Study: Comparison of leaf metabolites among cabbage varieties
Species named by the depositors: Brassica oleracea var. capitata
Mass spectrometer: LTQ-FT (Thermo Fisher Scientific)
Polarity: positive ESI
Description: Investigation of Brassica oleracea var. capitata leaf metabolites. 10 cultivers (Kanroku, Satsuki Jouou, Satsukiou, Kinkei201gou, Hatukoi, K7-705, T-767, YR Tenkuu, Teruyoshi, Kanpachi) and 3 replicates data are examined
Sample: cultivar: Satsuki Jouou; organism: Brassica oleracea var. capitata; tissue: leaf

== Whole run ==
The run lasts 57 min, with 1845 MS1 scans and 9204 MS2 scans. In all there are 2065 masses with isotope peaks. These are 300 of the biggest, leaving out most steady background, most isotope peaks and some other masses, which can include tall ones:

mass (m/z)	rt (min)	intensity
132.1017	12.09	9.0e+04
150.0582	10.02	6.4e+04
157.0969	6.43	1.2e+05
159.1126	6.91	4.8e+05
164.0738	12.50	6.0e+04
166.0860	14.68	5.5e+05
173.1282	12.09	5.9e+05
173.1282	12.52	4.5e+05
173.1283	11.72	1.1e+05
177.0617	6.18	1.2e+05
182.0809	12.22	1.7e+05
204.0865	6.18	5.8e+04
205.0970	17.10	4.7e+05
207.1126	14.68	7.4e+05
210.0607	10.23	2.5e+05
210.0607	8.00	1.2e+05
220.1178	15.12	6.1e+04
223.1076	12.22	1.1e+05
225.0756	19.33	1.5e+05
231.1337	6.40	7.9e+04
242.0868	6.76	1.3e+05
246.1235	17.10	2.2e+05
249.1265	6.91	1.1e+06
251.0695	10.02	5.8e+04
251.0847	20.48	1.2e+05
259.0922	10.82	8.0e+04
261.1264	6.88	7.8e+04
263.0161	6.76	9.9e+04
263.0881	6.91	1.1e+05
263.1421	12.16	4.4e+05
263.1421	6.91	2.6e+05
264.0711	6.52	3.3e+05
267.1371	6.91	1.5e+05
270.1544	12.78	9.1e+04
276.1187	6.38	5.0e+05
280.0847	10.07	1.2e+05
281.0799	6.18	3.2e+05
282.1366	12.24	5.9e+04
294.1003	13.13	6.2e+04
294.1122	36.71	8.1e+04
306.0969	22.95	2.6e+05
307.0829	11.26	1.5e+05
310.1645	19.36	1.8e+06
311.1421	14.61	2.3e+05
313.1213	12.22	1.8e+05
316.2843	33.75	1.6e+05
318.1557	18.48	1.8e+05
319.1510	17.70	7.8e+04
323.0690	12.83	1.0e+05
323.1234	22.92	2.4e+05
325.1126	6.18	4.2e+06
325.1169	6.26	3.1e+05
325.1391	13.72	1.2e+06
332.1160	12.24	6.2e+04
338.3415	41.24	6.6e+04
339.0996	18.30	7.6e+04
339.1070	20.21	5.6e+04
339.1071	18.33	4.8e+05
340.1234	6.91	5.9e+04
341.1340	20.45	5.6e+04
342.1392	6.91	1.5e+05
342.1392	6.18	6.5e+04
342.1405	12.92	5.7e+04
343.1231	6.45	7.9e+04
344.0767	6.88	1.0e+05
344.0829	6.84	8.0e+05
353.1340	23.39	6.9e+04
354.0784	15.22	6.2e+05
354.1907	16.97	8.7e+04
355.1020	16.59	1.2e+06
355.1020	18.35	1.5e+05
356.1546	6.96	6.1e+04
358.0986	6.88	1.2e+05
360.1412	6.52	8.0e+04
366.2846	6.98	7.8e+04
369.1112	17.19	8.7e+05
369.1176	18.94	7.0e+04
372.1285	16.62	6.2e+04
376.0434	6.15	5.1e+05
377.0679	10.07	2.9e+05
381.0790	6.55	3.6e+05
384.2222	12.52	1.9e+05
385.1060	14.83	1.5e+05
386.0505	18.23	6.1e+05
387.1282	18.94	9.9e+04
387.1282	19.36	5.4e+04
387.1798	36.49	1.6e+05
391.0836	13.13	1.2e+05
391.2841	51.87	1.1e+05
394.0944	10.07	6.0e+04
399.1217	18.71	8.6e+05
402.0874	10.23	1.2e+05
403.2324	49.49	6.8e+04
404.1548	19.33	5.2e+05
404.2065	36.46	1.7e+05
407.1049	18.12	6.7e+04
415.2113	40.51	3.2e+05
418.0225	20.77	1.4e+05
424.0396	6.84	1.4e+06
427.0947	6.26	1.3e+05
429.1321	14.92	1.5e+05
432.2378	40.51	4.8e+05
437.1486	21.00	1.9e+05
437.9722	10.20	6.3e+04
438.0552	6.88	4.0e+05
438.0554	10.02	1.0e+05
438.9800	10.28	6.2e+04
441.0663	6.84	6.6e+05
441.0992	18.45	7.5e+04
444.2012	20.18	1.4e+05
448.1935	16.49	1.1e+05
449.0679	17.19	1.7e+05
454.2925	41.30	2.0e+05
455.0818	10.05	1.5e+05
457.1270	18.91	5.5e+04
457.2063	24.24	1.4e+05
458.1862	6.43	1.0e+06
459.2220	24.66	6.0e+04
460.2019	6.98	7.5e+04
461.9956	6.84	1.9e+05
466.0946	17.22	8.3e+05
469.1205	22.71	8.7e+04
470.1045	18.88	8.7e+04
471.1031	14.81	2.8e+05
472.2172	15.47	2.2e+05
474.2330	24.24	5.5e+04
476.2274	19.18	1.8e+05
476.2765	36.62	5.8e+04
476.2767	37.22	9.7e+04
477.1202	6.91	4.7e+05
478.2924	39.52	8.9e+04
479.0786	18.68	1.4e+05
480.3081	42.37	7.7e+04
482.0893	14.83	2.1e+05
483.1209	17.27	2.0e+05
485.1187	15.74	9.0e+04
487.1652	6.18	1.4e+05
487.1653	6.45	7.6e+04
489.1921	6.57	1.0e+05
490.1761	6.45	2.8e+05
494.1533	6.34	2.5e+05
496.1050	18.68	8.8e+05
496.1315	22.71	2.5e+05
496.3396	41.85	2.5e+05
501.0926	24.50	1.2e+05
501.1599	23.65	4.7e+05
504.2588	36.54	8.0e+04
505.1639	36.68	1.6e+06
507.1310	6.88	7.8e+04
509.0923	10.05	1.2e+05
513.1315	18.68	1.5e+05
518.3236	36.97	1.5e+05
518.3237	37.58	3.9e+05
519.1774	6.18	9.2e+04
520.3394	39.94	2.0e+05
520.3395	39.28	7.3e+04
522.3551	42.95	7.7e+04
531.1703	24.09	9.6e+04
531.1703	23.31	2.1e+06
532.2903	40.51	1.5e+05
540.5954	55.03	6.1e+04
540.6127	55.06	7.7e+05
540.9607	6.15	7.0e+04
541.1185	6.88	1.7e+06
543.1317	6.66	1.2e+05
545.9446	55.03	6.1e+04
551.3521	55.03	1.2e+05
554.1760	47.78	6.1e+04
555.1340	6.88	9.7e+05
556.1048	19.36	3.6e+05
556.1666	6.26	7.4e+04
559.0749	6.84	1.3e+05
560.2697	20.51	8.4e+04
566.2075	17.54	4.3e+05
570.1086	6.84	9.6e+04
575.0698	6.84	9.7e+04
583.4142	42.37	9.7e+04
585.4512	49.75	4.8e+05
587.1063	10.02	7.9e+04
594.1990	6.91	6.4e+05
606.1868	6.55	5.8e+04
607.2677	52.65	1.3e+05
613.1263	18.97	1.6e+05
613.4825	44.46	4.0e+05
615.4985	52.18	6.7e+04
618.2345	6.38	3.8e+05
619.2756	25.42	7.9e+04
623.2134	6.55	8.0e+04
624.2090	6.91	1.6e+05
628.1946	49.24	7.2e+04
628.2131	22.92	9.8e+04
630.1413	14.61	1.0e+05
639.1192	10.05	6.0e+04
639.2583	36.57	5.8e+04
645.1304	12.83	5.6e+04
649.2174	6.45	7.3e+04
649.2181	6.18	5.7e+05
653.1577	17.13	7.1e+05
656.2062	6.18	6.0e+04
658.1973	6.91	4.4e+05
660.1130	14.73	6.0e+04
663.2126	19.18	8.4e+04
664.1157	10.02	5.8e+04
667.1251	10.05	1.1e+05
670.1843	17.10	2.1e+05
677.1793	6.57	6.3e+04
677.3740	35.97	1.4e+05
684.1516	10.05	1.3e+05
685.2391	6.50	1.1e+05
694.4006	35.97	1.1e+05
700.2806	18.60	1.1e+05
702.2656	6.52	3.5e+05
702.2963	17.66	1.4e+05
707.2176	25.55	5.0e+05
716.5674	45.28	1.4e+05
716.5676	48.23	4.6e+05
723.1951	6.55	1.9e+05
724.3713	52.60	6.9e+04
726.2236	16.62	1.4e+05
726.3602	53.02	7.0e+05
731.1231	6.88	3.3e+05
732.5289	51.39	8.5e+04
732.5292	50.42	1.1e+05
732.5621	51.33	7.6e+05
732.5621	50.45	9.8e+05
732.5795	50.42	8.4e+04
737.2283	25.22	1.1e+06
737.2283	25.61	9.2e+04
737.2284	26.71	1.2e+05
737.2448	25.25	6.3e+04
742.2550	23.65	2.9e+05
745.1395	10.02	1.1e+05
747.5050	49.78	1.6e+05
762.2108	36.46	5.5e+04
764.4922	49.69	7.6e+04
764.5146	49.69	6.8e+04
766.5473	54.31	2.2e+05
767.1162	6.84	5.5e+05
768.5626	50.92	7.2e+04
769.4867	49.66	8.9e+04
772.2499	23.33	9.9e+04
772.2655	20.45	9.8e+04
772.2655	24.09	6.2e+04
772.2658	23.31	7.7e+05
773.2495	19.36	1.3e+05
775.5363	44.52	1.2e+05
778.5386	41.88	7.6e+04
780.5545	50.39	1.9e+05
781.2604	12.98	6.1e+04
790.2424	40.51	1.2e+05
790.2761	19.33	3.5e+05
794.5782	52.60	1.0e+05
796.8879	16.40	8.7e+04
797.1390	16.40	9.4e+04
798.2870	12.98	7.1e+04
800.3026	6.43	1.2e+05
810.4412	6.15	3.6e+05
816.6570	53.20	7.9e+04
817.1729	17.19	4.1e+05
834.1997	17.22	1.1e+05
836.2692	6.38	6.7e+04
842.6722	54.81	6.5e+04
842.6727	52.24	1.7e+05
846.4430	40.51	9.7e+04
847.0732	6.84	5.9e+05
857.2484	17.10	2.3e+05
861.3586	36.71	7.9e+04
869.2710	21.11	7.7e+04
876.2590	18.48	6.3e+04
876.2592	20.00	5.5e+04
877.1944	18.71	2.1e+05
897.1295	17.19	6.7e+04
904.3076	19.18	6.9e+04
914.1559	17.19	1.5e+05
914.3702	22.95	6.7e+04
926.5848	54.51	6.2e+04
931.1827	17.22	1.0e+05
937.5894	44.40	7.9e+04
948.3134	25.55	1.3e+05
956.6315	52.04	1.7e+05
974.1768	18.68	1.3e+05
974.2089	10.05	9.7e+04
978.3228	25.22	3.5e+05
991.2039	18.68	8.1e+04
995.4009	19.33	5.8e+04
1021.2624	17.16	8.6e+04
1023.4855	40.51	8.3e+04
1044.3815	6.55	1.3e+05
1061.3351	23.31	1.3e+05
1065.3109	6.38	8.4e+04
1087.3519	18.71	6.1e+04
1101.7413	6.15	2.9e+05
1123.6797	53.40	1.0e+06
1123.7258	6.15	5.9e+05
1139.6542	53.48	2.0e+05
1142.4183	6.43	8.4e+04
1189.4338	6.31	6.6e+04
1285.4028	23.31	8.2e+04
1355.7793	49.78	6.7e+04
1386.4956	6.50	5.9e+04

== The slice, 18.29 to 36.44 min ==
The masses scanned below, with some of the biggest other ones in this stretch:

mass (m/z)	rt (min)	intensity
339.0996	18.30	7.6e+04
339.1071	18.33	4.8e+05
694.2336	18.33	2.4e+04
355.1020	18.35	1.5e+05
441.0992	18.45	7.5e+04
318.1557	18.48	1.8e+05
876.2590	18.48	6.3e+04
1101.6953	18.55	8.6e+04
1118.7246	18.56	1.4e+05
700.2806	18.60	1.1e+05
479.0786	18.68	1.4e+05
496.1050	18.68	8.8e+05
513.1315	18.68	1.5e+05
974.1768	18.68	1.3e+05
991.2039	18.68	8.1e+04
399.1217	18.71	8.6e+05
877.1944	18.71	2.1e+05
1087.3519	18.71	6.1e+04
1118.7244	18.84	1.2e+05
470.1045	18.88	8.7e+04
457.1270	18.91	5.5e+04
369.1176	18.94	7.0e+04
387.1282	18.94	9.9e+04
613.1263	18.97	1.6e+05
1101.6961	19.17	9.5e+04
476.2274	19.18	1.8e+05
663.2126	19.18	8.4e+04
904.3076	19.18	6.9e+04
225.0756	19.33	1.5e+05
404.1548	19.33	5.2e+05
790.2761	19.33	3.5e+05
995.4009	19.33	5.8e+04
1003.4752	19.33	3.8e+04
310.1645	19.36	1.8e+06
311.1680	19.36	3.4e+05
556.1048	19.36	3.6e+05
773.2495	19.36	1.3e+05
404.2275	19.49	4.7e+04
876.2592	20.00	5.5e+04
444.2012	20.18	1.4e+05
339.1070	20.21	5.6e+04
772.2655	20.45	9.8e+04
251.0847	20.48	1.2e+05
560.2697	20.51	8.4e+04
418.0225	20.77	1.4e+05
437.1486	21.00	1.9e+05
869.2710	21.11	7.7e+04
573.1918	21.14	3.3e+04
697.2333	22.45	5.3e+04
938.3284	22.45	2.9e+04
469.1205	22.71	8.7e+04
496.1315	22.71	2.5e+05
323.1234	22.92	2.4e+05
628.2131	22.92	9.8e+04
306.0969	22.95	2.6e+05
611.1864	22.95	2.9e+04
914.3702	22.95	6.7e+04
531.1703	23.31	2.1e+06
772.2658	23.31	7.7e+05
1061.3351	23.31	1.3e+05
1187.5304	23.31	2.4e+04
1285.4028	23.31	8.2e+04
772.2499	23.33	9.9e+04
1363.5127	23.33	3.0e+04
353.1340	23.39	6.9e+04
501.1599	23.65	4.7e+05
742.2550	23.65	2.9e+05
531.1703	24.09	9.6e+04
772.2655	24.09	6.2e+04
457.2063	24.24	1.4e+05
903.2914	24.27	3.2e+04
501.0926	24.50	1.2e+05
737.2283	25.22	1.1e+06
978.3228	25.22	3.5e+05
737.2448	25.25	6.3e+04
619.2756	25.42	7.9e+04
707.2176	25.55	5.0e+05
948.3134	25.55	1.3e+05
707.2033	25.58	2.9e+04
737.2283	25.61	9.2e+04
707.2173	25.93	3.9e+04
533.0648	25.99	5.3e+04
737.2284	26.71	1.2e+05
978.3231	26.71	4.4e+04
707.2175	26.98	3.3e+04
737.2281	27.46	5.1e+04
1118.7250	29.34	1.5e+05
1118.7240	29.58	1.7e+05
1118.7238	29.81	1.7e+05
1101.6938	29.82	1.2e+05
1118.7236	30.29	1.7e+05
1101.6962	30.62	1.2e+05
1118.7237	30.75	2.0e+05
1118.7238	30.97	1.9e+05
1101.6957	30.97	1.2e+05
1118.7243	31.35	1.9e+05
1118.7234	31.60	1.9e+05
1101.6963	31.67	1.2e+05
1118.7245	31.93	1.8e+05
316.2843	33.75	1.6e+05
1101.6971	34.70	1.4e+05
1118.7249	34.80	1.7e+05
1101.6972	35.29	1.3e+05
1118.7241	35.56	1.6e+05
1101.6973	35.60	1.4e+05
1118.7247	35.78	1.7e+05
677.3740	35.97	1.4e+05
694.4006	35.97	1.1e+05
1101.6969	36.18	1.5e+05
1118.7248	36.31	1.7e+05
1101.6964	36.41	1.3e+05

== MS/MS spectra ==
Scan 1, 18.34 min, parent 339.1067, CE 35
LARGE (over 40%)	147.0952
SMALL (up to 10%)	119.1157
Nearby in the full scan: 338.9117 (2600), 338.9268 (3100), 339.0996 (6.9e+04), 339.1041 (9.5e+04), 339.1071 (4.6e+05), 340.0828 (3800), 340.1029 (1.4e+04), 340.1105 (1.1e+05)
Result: Likely siloxane background ion. This scan alone may not settle the call. (p = 0.93)

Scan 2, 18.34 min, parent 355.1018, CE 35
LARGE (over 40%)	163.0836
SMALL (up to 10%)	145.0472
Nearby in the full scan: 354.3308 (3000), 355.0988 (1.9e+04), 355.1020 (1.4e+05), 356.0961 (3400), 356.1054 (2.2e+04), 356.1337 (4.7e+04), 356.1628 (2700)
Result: Ion formula C16H19O9+; adduct and structure open. This scan alone may not settle the call. Much of the strong signal is not assigned to this ion.

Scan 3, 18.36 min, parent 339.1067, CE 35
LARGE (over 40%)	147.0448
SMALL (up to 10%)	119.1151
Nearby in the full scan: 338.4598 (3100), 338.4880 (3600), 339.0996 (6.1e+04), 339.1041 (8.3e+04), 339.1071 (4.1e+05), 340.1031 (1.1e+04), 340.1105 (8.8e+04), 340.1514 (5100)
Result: Likely siloxane background ion. This scan alone may not settle the call. (p = 0.93)

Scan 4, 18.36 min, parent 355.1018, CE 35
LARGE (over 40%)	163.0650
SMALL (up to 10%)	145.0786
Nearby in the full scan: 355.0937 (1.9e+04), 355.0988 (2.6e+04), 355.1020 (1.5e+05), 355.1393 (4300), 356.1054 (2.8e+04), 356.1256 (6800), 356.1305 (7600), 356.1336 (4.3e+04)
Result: Ion formula C16H19O9+; adduct and structure open. This scan alone may not settle the call. Much of the strong signal is not assigned to this ion.

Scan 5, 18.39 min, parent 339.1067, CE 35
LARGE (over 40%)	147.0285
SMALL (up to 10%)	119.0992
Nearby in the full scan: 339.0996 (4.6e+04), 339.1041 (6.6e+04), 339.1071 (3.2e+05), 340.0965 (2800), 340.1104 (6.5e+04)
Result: Likely siloxane background ion. This scan alone may not settle the call. (p = 0.93)

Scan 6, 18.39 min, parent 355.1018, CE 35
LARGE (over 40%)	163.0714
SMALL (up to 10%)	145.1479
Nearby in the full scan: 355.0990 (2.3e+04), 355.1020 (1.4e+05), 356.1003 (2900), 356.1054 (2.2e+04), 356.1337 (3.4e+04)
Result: Ion formula C16H19O9+; adduct and structure open. This scan alone may not settle the call. Much of the strong signal is not assigned to this ion.

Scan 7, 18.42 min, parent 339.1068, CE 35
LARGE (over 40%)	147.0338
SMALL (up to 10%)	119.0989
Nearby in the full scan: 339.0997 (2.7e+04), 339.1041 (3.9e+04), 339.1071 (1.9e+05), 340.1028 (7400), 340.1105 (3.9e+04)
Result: Likely siloxane background ion. This scan alone may not settle the call. (p = 0.93)

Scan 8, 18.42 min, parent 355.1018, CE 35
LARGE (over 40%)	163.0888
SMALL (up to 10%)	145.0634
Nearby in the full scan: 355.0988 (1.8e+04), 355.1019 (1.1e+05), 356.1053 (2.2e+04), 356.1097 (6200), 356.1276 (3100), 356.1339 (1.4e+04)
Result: Ion formula C16H19O9+; adduct and structure open. This scan alone may not settle the call. Much of the strong signal is not assigned to this ion.

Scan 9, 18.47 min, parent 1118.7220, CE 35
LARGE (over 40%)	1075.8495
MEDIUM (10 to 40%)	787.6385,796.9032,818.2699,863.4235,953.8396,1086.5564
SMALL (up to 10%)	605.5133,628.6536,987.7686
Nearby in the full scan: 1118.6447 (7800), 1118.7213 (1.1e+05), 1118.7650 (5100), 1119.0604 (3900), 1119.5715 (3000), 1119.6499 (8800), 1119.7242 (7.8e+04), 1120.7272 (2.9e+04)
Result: Ion formula probably C60H96N9O11+. Another ion of the same compound would help confirm this. Much of the strong signal is not assigned to this ion.

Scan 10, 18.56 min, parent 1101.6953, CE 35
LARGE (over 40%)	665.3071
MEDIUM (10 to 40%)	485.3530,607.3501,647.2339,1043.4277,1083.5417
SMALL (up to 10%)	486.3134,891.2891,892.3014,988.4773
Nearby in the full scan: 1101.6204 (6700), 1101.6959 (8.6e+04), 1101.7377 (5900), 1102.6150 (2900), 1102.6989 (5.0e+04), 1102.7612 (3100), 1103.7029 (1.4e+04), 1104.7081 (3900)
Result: Tentatively Aureobasidin A, CCC(C)C1NC(=O)C2CCCN2C(=O)C(Cc2ccccc2)N(C)C(=O)C(Cc2ccccc2)NC(=O)C(C(C)C)N(C)C(=O)C(C(C)CC)OC(=O)C(C(C)(C)O)N(C)C(=O)C(CC(C)C)NC(=O)C(C(C)C)N(C)C1=O or a related isomer (C60H92N8O11, [M+H]+). This scan alone may not settle the call. (p = 0.52).
Peak formulas, by exact mass:
  m/z 647.2339 C33H35N4O10+

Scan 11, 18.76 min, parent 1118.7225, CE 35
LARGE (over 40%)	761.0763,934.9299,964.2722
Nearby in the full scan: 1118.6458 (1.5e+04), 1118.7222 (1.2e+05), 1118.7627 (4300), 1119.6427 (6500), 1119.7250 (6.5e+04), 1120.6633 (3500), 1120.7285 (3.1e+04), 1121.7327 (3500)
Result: Ion formula probably C60H96N9O11+. Another ion of the same compound would help confirm this. Much of the strong signal is not assigned to this ion.

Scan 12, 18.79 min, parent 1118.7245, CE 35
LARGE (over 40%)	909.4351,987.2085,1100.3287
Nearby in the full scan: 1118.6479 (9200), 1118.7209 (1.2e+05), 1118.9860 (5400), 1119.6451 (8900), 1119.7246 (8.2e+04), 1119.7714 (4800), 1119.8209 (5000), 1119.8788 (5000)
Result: Ion formula C60H96N9O11+; adduct and structure open. Another ion of the same compound would help confirm this. Much of the strong signal is not assigned to this ion.

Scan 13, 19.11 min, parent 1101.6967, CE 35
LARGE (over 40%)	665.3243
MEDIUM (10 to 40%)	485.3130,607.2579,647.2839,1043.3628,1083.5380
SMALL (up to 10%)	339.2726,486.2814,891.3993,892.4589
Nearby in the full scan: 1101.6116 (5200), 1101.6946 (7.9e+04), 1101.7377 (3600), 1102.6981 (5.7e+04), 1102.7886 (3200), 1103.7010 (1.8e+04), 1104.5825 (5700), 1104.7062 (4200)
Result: Tentatively Aureobasidin A, CCC(C)C1NC(=O)C2CCCN2C(=O)C(Cc2ccccc2)N(C)C(=O)C(Cc2ccccc2)NC(=O)C(C(C)C)N(C)C(=O)C(C(C)CC)OC(=O)C(C(C)(C)O)N(C)C(=O)C(CC(C)C)NC(=O)C(C(C)C)N(C)C1=O or a related isomer (C60H92N8O11, [M+H]+). (p = 0.56)

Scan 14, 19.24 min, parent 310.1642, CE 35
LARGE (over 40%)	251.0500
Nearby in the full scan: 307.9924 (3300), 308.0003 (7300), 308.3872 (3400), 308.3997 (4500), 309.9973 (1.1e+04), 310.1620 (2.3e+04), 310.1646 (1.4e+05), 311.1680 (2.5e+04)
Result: Ion formula probably C16H24NO5+. This scan alone may not settle the call. Much of the strong signal is not assigned to this ion.

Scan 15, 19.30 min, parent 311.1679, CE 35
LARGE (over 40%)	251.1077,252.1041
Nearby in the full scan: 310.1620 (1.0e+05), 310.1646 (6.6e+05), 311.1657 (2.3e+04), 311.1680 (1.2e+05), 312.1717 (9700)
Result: Ion formula probably C16H24NO5+. What was isolated is the M+1 isotope of that ion.

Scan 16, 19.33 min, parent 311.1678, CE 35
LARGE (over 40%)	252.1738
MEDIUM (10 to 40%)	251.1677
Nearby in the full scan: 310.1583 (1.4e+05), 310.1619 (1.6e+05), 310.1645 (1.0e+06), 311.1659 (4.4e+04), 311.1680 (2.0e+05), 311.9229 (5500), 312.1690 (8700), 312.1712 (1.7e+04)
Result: Tentatively Sinapine, COc1cc(C=CC(=O)OCC[N+](C)(C)C)cc(OC)c1O (C16H24NO5, [M]+). What was isolated is the M+1 isotope of that ion. (p = 0.58)

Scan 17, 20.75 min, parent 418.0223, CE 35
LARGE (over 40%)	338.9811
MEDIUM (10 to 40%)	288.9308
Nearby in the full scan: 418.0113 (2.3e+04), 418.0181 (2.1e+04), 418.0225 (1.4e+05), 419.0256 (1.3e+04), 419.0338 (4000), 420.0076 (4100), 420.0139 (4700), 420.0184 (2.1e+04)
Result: Likely inorganic or metal-containing ion. (p = 0.65)

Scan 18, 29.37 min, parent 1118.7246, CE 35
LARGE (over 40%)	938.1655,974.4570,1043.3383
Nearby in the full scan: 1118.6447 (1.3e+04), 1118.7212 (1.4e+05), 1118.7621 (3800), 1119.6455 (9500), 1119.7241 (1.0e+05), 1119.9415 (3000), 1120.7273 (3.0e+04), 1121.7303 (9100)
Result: Ion formula probably C60H96N9O11+. Another ion of the same compound would help confirm this. Much of the strong signal is not assigned to this ion.

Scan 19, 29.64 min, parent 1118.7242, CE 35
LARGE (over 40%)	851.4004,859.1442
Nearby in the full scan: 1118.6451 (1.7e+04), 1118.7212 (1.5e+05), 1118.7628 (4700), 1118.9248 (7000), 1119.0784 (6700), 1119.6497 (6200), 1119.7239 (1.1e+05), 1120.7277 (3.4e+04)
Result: Ion formula probably C60H96N9O11+. Another ion of the same compound would help confirm this. Much of the strong signal is not assigned to this ion.

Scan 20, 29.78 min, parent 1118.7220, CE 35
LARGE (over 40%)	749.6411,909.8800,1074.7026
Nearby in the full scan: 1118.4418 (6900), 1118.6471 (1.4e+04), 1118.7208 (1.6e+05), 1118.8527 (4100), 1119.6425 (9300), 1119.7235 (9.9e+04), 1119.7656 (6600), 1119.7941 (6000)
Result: Ion formula probably C60H96N9O11+. Another ion of the same compound would help confirm this. (p = 0.68).
Peak formulas, by exact mass:
  m/z 1074.7026 C58H92N9O10+ loss of C2H4O

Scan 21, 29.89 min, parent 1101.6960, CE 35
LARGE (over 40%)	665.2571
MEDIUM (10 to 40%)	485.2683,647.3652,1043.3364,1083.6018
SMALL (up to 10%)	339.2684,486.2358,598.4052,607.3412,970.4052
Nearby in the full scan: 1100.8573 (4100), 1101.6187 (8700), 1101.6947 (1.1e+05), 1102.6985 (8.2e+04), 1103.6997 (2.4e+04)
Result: Tentatively Aureobasidin A, CCC(C)C1NC(=O)C2CCCN2C(=O)C(Cc2ccccc2)N(C)C(=O)C(Cc2ccccc2)NC(=O)C(C(C)C)N(C)C(=O)C(C(C)CC)OC(=O)C(C(C)(C)O)N(C)C(=O)C(CC(C)C)NC(=O)C(C(C)C)N(C)C1=O or a related isomer (C60H92N8O11, [M+H]+). This scan alone may not settle the call. (p = 0.52).
Peak formulas, by exact mass:
  m/z 665.2571 C32H37N6O10+

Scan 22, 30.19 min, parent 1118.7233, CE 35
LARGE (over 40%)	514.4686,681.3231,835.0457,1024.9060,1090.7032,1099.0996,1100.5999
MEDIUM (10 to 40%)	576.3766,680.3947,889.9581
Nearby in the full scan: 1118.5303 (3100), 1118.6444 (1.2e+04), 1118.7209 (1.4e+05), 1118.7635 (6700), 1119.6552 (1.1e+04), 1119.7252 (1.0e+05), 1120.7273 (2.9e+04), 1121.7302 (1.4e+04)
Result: Ion formula probably C60H96N9O11+. Another ion of the same compound would help confirm this. Much of the strong signal is not assigned to this ion.

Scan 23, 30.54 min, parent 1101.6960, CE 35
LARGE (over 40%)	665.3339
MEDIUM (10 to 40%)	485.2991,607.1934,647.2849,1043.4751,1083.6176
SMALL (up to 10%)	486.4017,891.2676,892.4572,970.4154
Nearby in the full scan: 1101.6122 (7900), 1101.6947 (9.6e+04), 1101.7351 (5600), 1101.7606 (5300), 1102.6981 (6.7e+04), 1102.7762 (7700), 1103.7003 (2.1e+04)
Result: Tentatively Aureobasidin A, CCC(C)C1NC(=O)C2CCCN2C(=O)C(Cc2ccccc2)N(C)C(=O)C(Cc2ccccc2)NC(=O)C(C(C)C)N(C)C(=O)C(C(C)CC)OC(=O)C(C(C)(C)O)N(C)C(=O)C(CC(C)C)NC(=O)C(C(C)C)N(C)C1=O or a related isomer (C60H92N8O11, [M+H]+). (p = 0.52).
Structure candidates for C60H92N8O11 [M+H]+, most likely first:
  0.38 Aureobasidin A, CCC(C)C1NC(=O)C2CCCN2C(=O)C(Cc2ccccc2)N(C)C(=O)C(Cc2ccccc2)NC(=O)C(C(C)C)N(C)C(=O)C(C(C)CC)OC(=O)C(C(C)(C)O)N(C)C(=O)C(CC(C)C)NC(=O)C(C(C)C)N(C)C1=O
  0.04 CCC(C)C1OC(=O)C(C(C)(C)O)N(C)C(=O)C(CC(C)C)NC(=O)C(C(C)C)N(C)C(=O)C(CC(C)C)NC(=O)C2CCCN2C(=O)C(Cc2ccccc2)N(C)C(=O)C(Cc2ccccc2)NC(=O)C(C(C)C)N(C)C1=O
  0.58 not listed

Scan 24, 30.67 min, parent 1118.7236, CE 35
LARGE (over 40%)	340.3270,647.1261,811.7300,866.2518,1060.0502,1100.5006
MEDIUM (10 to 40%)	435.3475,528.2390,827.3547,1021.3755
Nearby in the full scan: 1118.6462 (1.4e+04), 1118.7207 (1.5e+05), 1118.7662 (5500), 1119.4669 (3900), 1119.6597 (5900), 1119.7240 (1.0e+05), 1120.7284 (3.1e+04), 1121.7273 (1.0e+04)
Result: Ion formula probably C60H96N9O11+. Another ion of the same compound would help confirm this. Much of the strong signal is not assigned to this ion.

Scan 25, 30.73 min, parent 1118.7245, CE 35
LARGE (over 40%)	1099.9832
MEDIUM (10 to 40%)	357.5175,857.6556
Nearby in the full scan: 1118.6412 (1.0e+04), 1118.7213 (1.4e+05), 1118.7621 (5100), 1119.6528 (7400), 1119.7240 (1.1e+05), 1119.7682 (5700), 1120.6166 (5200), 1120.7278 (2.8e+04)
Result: Ion formula probably C60H96N9O11+. Another ion of the same compound would help confirm this. Much of the strong signal is not assigned to this ion.

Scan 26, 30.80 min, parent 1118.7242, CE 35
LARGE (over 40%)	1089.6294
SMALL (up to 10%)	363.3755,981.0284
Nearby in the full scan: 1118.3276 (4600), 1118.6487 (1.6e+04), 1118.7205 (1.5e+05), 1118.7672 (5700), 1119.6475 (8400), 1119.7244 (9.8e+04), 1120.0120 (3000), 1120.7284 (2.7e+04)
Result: Ion formula probably C60H96N9O11+. Another ion of the same compound would help confirm this. Much of the strong signal is not assigned to this ion.

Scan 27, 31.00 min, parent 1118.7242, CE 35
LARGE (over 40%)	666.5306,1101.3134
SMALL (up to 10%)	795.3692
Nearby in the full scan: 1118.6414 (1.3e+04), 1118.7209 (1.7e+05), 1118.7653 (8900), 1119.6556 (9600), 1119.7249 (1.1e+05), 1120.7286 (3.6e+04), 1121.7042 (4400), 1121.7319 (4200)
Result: Ion formula probably C60H96N9O11+. Another ion of the same compound would help confirm this. (p = 0.78).
Peak formulas, by exact mass:
  m/z 795.3692 C38H51N8O11+

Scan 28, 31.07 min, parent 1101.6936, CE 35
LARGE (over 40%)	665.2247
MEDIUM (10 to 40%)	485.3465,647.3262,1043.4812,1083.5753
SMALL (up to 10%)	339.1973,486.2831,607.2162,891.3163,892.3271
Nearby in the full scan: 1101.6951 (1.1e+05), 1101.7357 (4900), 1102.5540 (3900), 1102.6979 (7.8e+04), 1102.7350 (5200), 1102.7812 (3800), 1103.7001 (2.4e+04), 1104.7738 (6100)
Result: Tentatively Aureobasidin A, CCC(C)C1NC(=O)C2CCCN2C(=O)C(Cc2ccccc2)N(C)C(=O)C(Cc2ccccc2)NC(=O)C(C(C)C)N(C)C(=O)C(C(C)CC)OC(=O)C(C(C)(C)O)N(C)C(=O)C(CC(C)C)NC(=O)C(C(C)C)N(C)C1=O or a related isomer (C60H92N8O11, [M+H]+). This scan alone may not settle the call. (p = 0.52).
Peak formulas, by exact mass:
  m/z 665.2247 C31H33N6O11+

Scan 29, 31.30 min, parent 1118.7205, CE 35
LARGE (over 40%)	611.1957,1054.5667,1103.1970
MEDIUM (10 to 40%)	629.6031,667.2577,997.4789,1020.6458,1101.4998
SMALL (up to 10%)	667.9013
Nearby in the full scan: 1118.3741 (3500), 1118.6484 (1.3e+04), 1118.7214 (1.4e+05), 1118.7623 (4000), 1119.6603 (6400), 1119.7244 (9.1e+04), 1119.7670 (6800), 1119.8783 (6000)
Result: Ion formula probably C60H96N9O11+. Another ion of the same compound would help confirm this. Much of the strong signal is not assigned to this ion.

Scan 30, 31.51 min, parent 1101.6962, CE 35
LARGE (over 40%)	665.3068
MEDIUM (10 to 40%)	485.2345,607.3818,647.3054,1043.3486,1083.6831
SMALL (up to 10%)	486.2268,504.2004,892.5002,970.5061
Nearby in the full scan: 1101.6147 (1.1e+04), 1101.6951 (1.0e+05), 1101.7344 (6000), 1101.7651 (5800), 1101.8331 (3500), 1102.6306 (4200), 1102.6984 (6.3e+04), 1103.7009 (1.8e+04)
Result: Tentatively Aureobasidin A, CCC(C)C1NC(=O)C2CCCN2C(=O)C(Cc2ccccc2)N(C)C(=O)C(Cc2ccccc2)NC(=O)C(C(C)C)N(C)C(=O)C(C(C)CC)OC(=O)C(C(C)(C)O)N(C)C(=O)C(CC(C)C)NC(=O)C(C(C)C)N(C)C1=O or a related isomer (C60H92N8O11, [M+H]+). This scan alone may not settle the call. (p = 0.52).
Peak formulas, by exact mass:
  m/z 892.5002 C48H70N5O11+
  m/z 1083.6831 C60H91N8O10+ loss of H2O

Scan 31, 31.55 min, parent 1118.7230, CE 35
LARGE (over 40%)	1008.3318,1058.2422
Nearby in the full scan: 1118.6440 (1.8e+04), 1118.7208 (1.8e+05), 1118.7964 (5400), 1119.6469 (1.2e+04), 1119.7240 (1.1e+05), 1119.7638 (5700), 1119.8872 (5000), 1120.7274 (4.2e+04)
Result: Ion formula probably C60H96N9O11+. Another ion of the same compound would help confirm this. Much of the strong signal is not assigned to this ion.

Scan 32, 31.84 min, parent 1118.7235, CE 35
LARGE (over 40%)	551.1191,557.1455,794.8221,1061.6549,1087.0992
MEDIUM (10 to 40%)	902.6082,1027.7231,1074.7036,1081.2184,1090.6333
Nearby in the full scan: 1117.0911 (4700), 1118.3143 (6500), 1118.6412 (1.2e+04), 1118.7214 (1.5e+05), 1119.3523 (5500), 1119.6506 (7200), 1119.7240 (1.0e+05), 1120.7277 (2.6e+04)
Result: Ion formula probably C60H96N9O11+. Another ion of the same compound would help confirm this. Much of the strong signal is not assigned to this ion.

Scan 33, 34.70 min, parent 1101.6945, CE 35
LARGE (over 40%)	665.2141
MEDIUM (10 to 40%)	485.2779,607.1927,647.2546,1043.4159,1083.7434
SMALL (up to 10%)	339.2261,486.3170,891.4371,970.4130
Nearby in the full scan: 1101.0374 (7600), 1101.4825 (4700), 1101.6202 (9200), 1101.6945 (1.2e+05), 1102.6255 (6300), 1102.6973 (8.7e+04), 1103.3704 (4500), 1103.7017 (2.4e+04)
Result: Tentatively Aureobasidin A, CCC(C)C1NC(=O)C2CCCN2C(=O)C(Cc2ccccc2)N(C)C(=O)C(Cc2ccccc2)NC(=O)C(C(C)C)N(C)C(=O)C(C(C)CC)OC(=O)C(C(C)(C)O)N(C)C(=O)C(CC(C)C)NC(=O)C(C(C)C)N(C)C1=O or a related isomer (C60H92N8O11, [M+H]+). This scan alone may not settle the call. (p = 0.52).
Peak formulas, by exact mass:
  m/z 665.2141 C31H33N6O11+

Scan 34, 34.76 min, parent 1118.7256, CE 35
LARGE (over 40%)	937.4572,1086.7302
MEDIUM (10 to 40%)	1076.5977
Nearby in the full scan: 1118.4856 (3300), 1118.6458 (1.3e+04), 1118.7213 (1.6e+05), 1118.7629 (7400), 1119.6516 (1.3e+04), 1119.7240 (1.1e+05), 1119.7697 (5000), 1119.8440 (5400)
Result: Ion formula probably C60H96N9O11+. Another ion of the same compound would help confirm this. Much of the strong signal is not assigned to this ion.

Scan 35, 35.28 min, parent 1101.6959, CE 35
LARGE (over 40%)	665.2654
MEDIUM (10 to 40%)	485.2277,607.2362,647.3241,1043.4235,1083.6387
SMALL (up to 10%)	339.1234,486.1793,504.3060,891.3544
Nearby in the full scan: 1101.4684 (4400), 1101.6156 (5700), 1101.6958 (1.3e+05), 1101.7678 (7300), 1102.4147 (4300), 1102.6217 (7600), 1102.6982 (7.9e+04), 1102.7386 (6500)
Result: Tentatively Aureobasidin A, CCC(C)C1NC(=O)C2CCCN2C(=O)C(Cc2ccccc2)N(C)C(=O)C(Cc2ccccc2)NC(=O)C(C(C)C)N(C)C(=O)C(C(C)CC)OC(=O)C(C(C)(C)O)N(C)C(=O)C(CC(C)C)NC(=O)C(C(C)C)N(C)C1=O or a related isomer (C60H92N8O11, [M+H]+). This scan alone may not settle the call. (p = 0.52)

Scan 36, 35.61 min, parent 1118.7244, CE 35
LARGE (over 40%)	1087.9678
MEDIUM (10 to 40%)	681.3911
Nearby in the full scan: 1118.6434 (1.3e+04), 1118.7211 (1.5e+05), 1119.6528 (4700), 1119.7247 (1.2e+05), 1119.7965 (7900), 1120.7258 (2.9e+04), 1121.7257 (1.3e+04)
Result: Ion formula probably C60H96N9O11+. Another ion of the same compound would help confirm this. Much of the strong signal is not assigned to this ion.

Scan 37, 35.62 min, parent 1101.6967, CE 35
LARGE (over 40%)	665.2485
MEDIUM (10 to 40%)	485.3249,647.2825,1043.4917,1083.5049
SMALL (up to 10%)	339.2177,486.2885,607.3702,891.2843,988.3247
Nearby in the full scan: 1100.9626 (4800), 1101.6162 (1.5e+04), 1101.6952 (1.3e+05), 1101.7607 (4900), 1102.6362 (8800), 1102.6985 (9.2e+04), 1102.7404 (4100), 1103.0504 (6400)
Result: Tentatively Aureobasidin A, CCC(C)C1NC(=O)C2CCCN2C(=O)C(Cc2ccccc2)N(C)C(=O)C(Cc2ccccc2)NC(=O)C(C(C)C)N(C)C(=O)C(C(C)CC)OC(=O)C(C(C)(C)O)N(C)C(=O)C(CC(C)C)NC(=O)C(C(C)C)N(C)C1=O or a related isomer (C60H92N8O11, [M+H]+). (p = 0.56).
Peak formulas, by exact mass:
  m/z 665.2485 C33H37N4O11+

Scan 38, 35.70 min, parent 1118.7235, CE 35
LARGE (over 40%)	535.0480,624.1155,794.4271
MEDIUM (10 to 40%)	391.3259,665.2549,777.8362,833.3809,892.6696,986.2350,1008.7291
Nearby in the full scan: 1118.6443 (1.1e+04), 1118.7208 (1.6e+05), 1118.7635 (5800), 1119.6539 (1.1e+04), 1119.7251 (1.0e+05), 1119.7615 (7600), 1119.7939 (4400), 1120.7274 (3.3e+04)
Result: Ion formula probably C60H96N9O11+. Another ion of the same compound would help confirm this. Much of the strong signal is not assigned to this ion.

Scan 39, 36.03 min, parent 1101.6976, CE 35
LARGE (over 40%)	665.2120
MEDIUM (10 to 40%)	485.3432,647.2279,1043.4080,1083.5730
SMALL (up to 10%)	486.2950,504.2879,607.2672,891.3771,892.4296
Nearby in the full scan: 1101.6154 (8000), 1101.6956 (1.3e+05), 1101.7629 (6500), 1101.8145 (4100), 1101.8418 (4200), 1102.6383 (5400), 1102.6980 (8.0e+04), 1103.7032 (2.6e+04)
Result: Tentatively Aureobasidin A, CCC(C)C1NC(=O)C2CCCN2C(=O)C(Cc2ccccc2)N(C)C(=O)C(Cc2ccccc2)NC(=O)C(C(C)C)N(C)C(=O)C(C(C)CC)OC(=O)C(C(C)(C)O)N(C)C(=O)C(CC(C)C)NC(=O)C(C(C)C)N(C)C1=O or a related isomer (C60H92N8O11, [M+H]+). This scan alone may not settle the call. (p = 0.52).
Peak formulas, by exact mass:
  m/z 647.2279 C34H35N2O11+

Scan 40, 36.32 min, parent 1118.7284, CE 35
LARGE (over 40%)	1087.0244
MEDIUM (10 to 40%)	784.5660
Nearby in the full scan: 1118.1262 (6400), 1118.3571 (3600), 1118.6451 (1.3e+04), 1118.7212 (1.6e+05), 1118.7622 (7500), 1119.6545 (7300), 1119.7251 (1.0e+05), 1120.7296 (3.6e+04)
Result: Ion formula probably C60H96N9O11+. Another ion of the same compound would help confirm this. Much of the strong signal is not assigned to this ion.

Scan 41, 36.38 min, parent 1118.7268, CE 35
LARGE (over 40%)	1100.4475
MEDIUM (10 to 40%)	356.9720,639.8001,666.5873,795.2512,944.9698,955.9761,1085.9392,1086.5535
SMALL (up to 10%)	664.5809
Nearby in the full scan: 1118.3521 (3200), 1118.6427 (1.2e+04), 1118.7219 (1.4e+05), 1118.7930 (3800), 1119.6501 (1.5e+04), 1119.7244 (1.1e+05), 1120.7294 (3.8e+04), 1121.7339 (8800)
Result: Ion formula probably C60H96N9O11+. Another ion of the same compound would help confirm this. Much of the strong signal is not assigned to this ion.

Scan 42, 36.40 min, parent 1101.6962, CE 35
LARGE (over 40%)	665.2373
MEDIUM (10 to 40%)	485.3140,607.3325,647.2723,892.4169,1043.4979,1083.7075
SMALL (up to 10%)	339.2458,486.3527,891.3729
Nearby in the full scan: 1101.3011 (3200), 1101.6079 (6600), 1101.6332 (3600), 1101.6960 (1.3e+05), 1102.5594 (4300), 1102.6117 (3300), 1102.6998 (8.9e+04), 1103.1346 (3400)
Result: Tentatively Aureobasidin A, CCC(C)C1NC(=O)C2CCCN2C(=O)C(Cc2ccccc2)N(C)C(=O)C(Cc2ccccc2)NC(=O)C(C(C)C)N(C)C(=O)C(C(C)CC)OC(=O)C(C(C)(C)O)N(C)C(=O)C(CC(C)C)NC(=O)C(C(C)C)N(C)C1=O or a related isomer (C60H92N8O11, [M+H]+). (p = 0.52). Likely class: Peptidomimetics. This scan alone may not settle the call.
Peak formulas, by exact mass:
  m/z 665.2373 C30H33N8O10+

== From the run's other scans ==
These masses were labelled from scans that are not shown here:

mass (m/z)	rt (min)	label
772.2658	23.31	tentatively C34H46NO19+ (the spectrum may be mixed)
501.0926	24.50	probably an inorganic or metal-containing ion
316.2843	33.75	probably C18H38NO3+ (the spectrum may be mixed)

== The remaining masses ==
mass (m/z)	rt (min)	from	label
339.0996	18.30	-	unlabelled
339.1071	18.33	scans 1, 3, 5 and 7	probably a siloxane background ion
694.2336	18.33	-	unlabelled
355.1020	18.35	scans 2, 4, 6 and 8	probably C16H19O9+ (the spectrum may be mixed)
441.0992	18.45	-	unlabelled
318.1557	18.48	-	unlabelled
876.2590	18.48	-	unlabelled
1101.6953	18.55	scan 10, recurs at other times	tentatively Aureobasidin A or an isomer, C60H92N8O11 [M+H]+ (perhaps background, or a peak's tail)
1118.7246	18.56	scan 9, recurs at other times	tentatively C60H96N9O11+ (the spectrum may be mixed) (perhaps background, or a peak's tail)
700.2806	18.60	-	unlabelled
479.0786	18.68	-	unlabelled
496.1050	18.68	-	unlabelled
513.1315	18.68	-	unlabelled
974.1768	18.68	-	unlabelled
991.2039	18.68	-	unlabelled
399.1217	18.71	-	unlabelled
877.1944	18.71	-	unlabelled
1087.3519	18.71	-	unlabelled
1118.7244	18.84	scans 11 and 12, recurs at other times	tentatively C60H96N9O11+ (the spectrum may be mixed) (perhaps background, or a peak's tail)
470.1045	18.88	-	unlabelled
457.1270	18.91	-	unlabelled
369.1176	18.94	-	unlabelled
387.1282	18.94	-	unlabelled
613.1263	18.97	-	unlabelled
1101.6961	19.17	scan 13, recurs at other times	tentatively Aureobasidin A or an isomer, C60H92N8O11 [M+H]+ (perhaps background, or a peak's tail)
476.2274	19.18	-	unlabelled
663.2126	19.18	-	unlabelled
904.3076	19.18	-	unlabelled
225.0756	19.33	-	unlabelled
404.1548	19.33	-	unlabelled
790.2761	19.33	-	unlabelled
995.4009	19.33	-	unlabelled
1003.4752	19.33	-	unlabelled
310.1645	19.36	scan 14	tentatively C16H24NO5+ (the spectrum may be mixed)
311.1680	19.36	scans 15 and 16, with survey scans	probably an isotope peak of 310.1645
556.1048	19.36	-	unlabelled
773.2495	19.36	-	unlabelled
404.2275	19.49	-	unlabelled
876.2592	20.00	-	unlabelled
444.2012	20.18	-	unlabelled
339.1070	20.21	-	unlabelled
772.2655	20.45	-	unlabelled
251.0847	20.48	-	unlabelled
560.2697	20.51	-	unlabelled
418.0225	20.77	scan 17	probably an inorganic or metal-containing ion
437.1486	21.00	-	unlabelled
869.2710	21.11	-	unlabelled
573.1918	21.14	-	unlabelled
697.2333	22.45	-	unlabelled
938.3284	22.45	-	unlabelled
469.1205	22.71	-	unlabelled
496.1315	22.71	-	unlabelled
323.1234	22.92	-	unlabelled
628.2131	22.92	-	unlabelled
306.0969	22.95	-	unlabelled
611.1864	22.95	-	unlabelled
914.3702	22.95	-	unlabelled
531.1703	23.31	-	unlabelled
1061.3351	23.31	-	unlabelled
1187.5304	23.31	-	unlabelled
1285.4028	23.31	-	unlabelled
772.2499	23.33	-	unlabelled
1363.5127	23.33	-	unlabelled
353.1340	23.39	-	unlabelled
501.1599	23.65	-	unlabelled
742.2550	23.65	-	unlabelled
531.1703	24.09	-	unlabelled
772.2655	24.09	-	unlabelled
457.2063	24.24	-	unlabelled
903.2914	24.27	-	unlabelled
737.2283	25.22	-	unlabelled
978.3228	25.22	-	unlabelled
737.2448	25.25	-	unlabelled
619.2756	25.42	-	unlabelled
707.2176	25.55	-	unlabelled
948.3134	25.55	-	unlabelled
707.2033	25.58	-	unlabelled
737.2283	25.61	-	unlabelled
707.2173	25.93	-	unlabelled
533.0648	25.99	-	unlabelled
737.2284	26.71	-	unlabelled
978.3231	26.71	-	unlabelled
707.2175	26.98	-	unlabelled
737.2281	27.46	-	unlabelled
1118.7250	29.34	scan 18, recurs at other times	tentatively C60H96N9O11+ (the spectrum may be mixed) (perhaps background, or a peak's tail)
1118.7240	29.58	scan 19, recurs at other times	tentatively C60H96N9O11+ (the spectrum may be mixed) (perhaps background, or a peak's tail)
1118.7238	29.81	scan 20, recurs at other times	tentatively C60H96N9O11+ (perhaps background, or a peak's tail)
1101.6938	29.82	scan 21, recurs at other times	tentatively Aureobasidin A or an isomer, C60H92N8O11 [M+H]+ (perhaps background, or a peak's tail)
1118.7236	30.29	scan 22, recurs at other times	tentatively C60H96N9O11+ (the spectrum may be mixed) (perhaps background, or a peak's tail)
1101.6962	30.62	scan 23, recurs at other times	tentatively Aureobasidin A or an isomer, C60H92N8O11 [M+H]+ (perhaps background, or a peak's tail)
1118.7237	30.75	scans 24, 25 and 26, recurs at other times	tentatively C60H96N9O11+ (the spectrum may be mixed) (perhaps background, or a peak's tail)
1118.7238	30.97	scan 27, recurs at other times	tentatively C60H96N9O11+ (perhaps background, or a peak's tail)
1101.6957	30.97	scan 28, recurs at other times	tentatively Aureobasidin A or an isomer, C60H92N8O11 [M+H]+ (perhaps background, or a peak's tail)
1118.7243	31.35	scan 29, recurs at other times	tentatively C60H96N9O11+ (the spectrum may be mixed) (perhaps background, or a peak's tail)
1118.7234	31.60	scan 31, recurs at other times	tentatively C60H96N9O11+ (the spectrum may be mixed) (perhaps background, or a peak's tail)
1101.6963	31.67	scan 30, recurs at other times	tentatively Aureobasidin A or an isomer, C60H92N8O11 [M+H]+ (perhaps background, or a peak's tail)
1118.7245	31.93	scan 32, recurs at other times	tentatively C60H96N9O11+ (the spectrum may be mixed) (perhaps background, or a peak's tail)
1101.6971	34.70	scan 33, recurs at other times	tentatively Aureobasidin A or an isomer, C60H92N8O11 [M+H]+ (perhaps background, or a peak's tail)
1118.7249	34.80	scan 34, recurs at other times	tentatively C60H96N9O11+ (the spectrum may be mixed) (perhaps background, or a peak's tail)
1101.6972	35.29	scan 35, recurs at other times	tentatively Aureobasidin A or an isomer, C60H92N8O11 [M+H]+ (perhaps background, or a peak's tail)
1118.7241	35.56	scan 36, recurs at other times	tentatively C60H96N9O11+ (the spectrum may be mixed) (perhaps background, or a peak's tail)
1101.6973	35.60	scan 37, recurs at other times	tentatively Aureobasidin A or an isomer, C60H92N8O11 [M+H]+ (perhaps background, or a peak's tail)
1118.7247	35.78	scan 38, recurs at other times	tentatively C60H96N9O11+ (the spectrum may be mixed) (perhaps background, or a peak's tail)
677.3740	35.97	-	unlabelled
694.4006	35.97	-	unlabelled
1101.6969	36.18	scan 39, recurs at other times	tentatively Aureobasidin A or an isomer, C60H92N8O11 [M+H]+ (perhaps background, or a peak's tail)
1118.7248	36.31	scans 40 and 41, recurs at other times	tentatively C60H96N9O11+ (the spectrum may be mixed) (perhaps background, or a peak's tail)
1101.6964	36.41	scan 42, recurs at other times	tentatively Aureobasidin A or an isomer, C60H92N8O11 [M+H]+ (perhaps background, or a peak's tail)